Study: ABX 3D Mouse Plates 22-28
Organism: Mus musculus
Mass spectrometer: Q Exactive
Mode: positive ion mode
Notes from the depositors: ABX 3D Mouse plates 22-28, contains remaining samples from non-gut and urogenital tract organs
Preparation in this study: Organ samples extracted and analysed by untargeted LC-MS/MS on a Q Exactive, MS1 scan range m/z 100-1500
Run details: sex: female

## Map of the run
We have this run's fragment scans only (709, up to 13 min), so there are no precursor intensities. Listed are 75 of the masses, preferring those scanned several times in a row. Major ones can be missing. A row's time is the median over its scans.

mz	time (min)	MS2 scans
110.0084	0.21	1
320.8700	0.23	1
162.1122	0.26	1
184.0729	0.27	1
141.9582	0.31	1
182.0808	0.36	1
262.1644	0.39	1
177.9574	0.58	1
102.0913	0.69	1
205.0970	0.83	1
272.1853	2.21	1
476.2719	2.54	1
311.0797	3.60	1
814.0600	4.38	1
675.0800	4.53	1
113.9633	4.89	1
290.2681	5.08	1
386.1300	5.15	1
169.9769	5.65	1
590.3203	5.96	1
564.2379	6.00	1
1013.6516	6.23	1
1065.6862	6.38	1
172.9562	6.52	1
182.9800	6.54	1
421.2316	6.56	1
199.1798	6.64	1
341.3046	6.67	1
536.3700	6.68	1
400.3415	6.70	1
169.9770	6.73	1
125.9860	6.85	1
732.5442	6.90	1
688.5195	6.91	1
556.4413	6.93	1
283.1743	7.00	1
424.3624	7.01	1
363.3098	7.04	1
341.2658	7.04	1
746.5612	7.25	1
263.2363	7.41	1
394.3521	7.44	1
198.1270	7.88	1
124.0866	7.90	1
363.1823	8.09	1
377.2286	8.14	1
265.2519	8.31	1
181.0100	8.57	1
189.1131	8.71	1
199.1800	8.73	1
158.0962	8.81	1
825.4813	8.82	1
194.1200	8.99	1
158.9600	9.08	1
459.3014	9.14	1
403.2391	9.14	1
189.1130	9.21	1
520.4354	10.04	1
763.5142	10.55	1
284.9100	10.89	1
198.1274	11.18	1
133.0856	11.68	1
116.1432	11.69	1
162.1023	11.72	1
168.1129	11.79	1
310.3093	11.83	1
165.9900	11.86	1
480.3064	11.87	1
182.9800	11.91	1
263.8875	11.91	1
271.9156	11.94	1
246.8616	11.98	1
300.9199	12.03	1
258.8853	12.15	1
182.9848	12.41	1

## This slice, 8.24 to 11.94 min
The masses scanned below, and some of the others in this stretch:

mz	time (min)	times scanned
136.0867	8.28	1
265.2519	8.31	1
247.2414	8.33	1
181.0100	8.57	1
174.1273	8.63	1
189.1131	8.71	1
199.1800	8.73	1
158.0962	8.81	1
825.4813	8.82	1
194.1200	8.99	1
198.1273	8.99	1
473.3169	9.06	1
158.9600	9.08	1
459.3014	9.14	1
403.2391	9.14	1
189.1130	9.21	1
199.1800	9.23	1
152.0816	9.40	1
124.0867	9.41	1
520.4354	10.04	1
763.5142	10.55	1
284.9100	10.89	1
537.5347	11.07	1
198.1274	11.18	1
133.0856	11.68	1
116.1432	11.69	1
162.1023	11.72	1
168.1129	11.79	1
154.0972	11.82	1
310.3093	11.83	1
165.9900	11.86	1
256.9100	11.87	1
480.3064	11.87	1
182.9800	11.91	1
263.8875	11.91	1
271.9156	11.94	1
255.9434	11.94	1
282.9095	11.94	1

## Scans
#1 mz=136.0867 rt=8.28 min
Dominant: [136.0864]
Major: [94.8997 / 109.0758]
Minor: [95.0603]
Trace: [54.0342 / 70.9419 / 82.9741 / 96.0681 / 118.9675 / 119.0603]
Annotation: Composition C7H10N3+; not identified further. Estimated probability 1.00.
Peak assignments:
54.0342: C3H4N+ (loss of C4H6N2)
95.0603: C5H7N2+ (loss of C2H3N)
109.0758: C6H9N2+ (loss of HCN)
119.0603: C7H7N2+ (loss of NH3)
136.0864: precursor

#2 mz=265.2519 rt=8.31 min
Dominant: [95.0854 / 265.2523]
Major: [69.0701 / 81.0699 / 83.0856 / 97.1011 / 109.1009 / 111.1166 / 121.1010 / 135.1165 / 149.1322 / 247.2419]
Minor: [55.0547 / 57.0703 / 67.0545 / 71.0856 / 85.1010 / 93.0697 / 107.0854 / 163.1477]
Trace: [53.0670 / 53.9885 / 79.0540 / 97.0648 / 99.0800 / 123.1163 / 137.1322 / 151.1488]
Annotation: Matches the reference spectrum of FA 18:1: C18H34O2, ion [M+H-H2O]+. Class: fatty acid.
Peak assignments:
55.0547: C4H7+
57.0703: C4H9+
67.0545: C5H7+ (loss of C13H26O)
69.0701: C5H9+ (loss of C13H24O)
71.0856: C5H11+ (loss of C13H22O)
79.0540: C6H7+ (loss of C12H26O)
81.0699: C6H9+ (loss of C12H24O)
83.0856: C6H11+ (loss of C12H22O)
85.1010: C6H13+ (loss of C12H20O)
93.0697: C7H9+ (loss of C11H24O)
95.0854: C7H11+ (loss of C11H22O)
97.0648: C6H9O+ (loss of C12H24)
97.1011: C7H13+ (loss of C11H20O)
99.0800: C6H11O+ (loss of C12H22)
107.0854: C8H11+ (loss of C10H22O)
109.1009: C8H13+ (loss of C10H20O)
111.1166: C8H15+ (loss of C10H18O)
121.1010: C9H13+ (loss of C9H20O)
123.1163: C9H15+ (loss of C9H18O)
135.1165: C10H15+ (loss of C8H18O)
137.1322: C10H17+ (loss of C8H16O)
149.1322: C11H17+ (loss of C7H16O)
151.1488: C11H19+ (loss of C7H14O)
163.1477: C12H19+ (loss of C6H14O)
247.2419: C18H31+ (loss of H2O)
265.2523: precursor

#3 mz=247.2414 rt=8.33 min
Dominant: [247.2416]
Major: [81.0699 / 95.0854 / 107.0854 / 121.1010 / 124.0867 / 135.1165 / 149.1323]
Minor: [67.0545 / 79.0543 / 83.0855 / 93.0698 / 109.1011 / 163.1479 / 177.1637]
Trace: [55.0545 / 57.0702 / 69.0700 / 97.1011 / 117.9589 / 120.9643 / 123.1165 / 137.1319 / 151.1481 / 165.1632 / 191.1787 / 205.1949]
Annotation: Comes out with scan 2, and the two masses fit one molecule, C18H34O2, as [M+H-H2O]+ there and [M+H-2H2O]+ here. So this ion is probably C18H31+.
Peak assignments:
55.0545: C4H7+ (loss of C14H24)
57.0702: C4H9+ (loss of C14H22)
67.0545: C5H7+ (loss of C13H24)
69.0700: C5H9+ (loss of C13H22)
79.0543: C6H7+ (loss of C12H24)
81.0699: C6H9+ (loss of C12H22)
83.0855: C6H11+ (loss of C12H20)
93.0698: C7H9+ (loss of C11H22)
95.0854: C7H11+ (loss of C11H20)
97.1011: C7H13+ (loss of C11H18)
107.0854: C8H11+ (loss of C10H20)
109.1011: C8H13+ (loss of C10H18)
121.1010: C9H13+ (loss of C9H18)
123.1165: C9H15+ (loss of C9H16)
135.1165: C10H15+ (loss of C8H16)
137.1319: C10H17+ (loss of C8H14)
149.1323: C11H17+ (loss of C7H14)
151.1481: C11H19+ (loss of C7H12)
163.1479: C12H19+ (loss of C6H12)
165.1632: C12H21+ (loss of C6H10)
177.1637: C13H21+ (loss of C5H10)
191.1787: C14H23+ (loss of C4H8)
205.1949: C15H25+ (loss of C3H6)
247.2416: precursor

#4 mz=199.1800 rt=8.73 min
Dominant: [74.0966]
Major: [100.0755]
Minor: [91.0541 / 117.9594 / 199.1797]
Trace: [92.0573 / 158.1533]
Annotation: C11H23N2O+; most likely C11H22N2O as [M+H]+. No structure assigned. Estimated probability 0.94. Likely class: Organic carbonic acids and derivatives.
Peak assignments:
74.0966: C4H12N+ (loss of C7H11NO)
91.0541: C7H7+
100.0755: C5H10NO+ (loss of C6H13N)
158.1533: C9H20NO+ (loss of C2H3N)
199.1797: precursor
Structure candidates for C11H22N2O [M+H]+, most likely first:
3-cyclohexyl-1,1-diethylurea, CCN(CC)C(=O)NC1CCCCC1 (38%)
not listed (62%)

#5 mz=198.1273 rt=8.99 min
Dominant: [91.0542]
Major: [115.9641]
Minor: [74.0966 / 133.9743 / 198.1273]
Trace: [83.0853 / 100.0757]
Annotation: Composition C14H16N+; not identified further. Estimated probability 0.97. Likely class: Benzene and substituted derivatives.
Peak assignments:
83.0853: C6H11+ (loss of C8H5N)
91.0542: C7H7+ (loss of C7H9N)
198.1273: precursor

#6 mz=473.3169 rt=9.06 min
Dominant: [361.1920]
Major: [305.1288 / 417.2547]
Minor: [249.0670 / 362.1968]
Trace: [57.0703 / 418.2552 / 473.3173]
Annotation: C29H46O3P+; most likely C29H45O3P as [M+H]+. No structure assigned. Estimated probability 0.94. Likely class: Benzene and substituted derivatives.
Peak assignments:
57.0703: C4H9+
249.0670: C13H14O3P+
305.1288: C17H22O3P+ (loss of C12H24)
361.1920: C21H30O3P+ (loss of C8H16)
417.2547: C25H38O3P+ (loss of C4H8)
473.3173: precursor
Structure candidates for C29H45O3P [M+H]+, most likely first:
CC(C)(C)c1ccc(OP(C)(=O)Oc2ccc(C(C)(C)C)cc2C(C)(C)C)c(C(C)(C)C)c1 (25%)
bis(2,4-ditert-butylphenyl) methyl phosphite, COP(Oc1ccc(C(C)(C)C)cc1C(C)(C)C)Oc1ccc(C(C)(C)C)cc1C(C)(C)C (14%)
Cc1cc(C(C)(C)C)c(OP(O)Oc2ccc(C(C)(C)C)cc2C(C)(C)C)c(C(C)(C)C)c1 (11%)
not listed (50%)

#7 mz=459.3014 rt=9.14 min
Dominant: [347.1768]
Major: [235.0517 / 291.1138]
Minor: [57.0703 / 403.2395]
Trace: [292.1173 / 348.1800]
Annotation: C28H44O3P+; most likely C28H43O3P as [M+H]+. No structure assigned. Estimated probability 0.91. Likely class: Benzene and substituted derivatives.
Peak assignments:
57.0703: C4H9+
235.0517: C12H12O3P+
291.1138: C16H20O3P+ (loss of C12H24)
347.1768: C20H28O3P+ (loss of C8H16)
403.2395: C24H36O3P+ (loss of C4H8)
Structure candidates for C28H43O3P [M+H]+, most likely first:
bis(2,4-ditert-butylphenyl) hydrogen phosphite, CC(C)(C)c1ccc(OP(O)Oc2ccc(C(C)(C)C)cc2C(C)(C)C)c(C(C)(C)C)c1 (49%)
bis(3,5-ditert-butylphenyl) hydrogen phosphite, CC(C)(C)c1cc(OP(O)Oc2cc(C(C)(C)C)cc(C(C)(C)C)c2)cc(C(C)(C)C)c1 (3%)
bis(3,4-ditert-butylphenyl) hydrogen phosphite, CC(C)(C)c1ccc(OP(O)Oc2ccc(C(C)(C)C)c(C(C)(C)C)c2)cc1C(C)(C)C (3%)
not listed (45%)

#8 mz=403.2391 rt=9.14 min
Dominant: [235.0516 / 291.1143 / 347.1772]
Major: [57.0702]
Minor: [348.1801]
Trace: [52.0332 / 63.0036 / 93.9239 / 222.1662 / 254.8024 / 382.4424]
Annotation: C24H36O3P+; most likely C24H35O3P as [M+H]+. No structure assigned. Estimated probability 0.97. Likely class: Benzene and substituted derivatives.
Peak assignments:
57.0702: C4H9+
235.0516: C12H12O3P+ (loss of C12H24)
291.1143: C16H20O3P+ (loss of C8H16)
347.1772: C20H28O3P+ (loss of C4H8)
Structure candidates for C24H35O3P [M+H]+, most likely first:
CC(C)(C)c1ccc(OP(O)Oc2ccc(C(C)(C)C)cc2C(C)(C)C)cc1 (12%)
CC(C)(C)c1ccc(OP(O)Oc2ccccc2C(C)(C)C)c(C(C)(C)C)c1 (9%)
CCCCOP(Oc1ccc(C(C)(C)C)cc1)Oc1ccc(C(C)(C)C)cc1 (in silico) (4%)
not listed (75%)

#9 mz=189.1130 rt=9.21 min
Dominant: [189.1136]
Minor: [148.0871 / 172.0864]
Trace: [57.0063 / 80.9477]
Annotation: Composition C10H13N4+; not identified further. Estimated probability 0.99.
Peak assignments:
148.0871: C8H10N3+ (loss of C2H3N)
172.0864: C10H10N3+ (loss of NH3)
189.1136: precursor

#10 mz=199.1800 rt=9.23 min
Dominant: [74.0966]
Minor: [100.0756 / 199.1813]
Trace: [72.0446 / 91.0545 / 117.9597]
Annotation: C11H23N2O+; most likely C11H22N2O as [M+H]+. No structure assigned. Estimated probability 0.94. Likely class: Organic carbonic acids and derivatives.
Peak assignments:
72.0446: C3H6NO+ (loss of C8H17N)
74.0966: C4H12N+ (loss of C7H11NO)
91.0545: C7H7+
100.0756: C5H10NO+ (loss of C6H13N)
199.1813: precursor
Structure candidates for C11H22N2O [M+H]+, most likely first:
3-cyclohexyl-1,1-diethylurea, CCN(CC)C(=O)NC1CCCCC1 (20%)
not listed (80%)

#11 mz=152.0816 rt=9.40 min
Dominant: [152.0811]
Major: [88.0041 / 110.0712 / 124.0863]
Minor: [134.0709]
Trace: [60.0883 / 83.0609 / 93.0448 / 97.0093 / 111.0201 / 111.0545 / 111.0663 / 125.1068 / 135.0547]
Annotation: Composition C7H10N3O+; not identified further. Estimated probability 1.00.
Peak assignments:
83.0609: C4H7N2+ (loss of C3H3NO)
93.0448: C5H5N2+ (loss of C2H5NO)
110.0712: C5H8N3+ (loss of C2H2O)
111.0545: C5H7N2O+ (loss of C2H3N)
124.0863: C6H10N3+ (loss of CO)
134.0709: C7H8N3+ (loss of H2O)
135.0547: C7H7N2O+ (loss of NH3)
152.0811: precursor

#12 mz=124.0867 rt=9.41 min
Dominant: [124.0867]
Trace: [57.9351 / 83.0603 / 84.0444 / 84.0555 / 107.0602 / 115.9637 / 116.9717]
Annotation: Composition C6H10N3+; not identified further. Estimated probability 1.00. Likely class: Diazines.
Peak assignments:
83.0603: C4H7N2+ (loss of C2H3N)
84.0555: C3H6N3+ (loss of C3H4)
107.0602: C6H7N2+ (loss of NH3)
124.0867: precursor

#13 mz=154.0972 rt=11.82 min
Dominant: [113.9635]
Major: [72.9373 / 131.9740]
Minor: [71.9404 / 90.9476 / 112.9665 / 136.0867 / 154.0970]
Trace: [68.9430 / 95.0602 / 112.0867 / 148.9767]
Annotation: C7H12N3O+; most likely C7H11N3O as [M+H]+. No structure assigned. Some main peaks are unassigned, so the spectrum may be mixed.

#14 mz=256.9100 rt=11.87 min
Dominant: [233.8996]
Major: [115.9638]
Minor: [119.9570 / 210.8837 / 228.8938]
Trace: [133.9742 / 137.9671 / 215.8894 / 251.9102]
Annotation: Reads as inorganic or metal-containing ion. Estimated probability 0.80.

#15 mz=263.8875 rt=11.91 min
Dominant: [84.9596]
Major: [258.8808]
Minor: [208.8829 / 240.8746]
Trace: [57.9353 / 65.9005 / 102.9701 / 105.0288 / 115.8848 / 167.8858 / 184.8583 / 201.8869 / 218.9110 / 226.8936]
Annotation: Reads as inorganic or metal-containing ion. Estimated probability 0.80.

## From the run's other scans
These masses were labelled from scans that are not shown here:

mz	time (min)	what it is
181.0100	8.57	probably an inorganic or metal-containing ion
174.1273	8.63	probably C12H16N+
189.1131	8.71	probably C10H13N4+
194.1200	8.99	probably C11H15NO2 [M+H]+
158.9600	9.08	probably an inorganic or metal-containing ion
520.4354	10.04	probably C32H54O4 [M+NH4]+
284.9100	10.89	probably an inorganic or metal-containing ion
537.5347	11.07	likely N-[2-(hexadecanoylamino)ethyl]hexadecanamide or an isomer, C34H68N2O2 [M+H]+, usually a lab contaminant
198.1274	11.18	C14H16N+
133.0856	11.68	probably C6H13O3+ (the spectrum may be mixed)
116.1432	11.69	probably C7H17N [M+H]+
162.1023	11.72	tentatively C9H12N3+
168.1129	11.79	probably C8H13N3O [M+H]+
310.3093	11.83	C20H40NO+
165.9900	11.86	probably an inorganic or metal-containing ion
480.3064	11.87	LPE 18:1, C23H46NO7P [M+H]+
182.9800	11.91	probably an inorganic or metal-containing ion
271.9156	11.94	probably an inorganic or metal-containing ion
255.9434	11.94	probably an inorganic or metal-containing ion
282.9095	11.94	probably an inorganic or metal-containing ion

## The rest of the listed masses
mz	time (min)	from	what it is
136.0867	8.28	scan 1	C7H10N3+
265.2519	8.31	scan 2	putatively FA 18:1, C18H34O2 [M+H-H2O]+
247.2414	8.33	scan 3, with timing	probably [M+H-2H2O]+ of the molecule that gives 265.2519 (putatively FA 18:1)
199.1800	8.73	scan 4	probably C11H22N2O [M+H]+
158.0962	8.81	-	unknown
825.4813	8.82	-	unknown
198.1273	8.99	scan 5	C14H16N+
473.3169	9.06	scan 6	probably C29H45O3P [M+H]+
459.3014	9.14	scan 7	probably C28H43O3P [M+H]+
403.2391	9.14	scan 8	probably C24H35O3P [M+H]+
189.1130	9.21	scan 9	C10H13N4+
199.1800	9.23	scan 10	probably C11H22N2O [M+H]+
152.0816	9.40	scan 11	C7H10N3O+
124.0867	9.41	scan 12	C6H10N3+
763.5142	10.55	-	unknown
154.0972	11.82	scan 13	probably C7H11N3O [M+H]+ (the spectrum may be mixed)
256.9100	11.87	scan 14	probably an inorganic or metal-containing ion
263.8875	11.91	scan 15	probably an inorganic or metal-containing ion

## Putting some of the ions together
- At 8.31 min, 2 masses probably come from one molecule, putatively FA 18:1 (C18H34O2): 265.2519 [M+H-H2O]+ and 247.2414 [M+H-2H2O]+.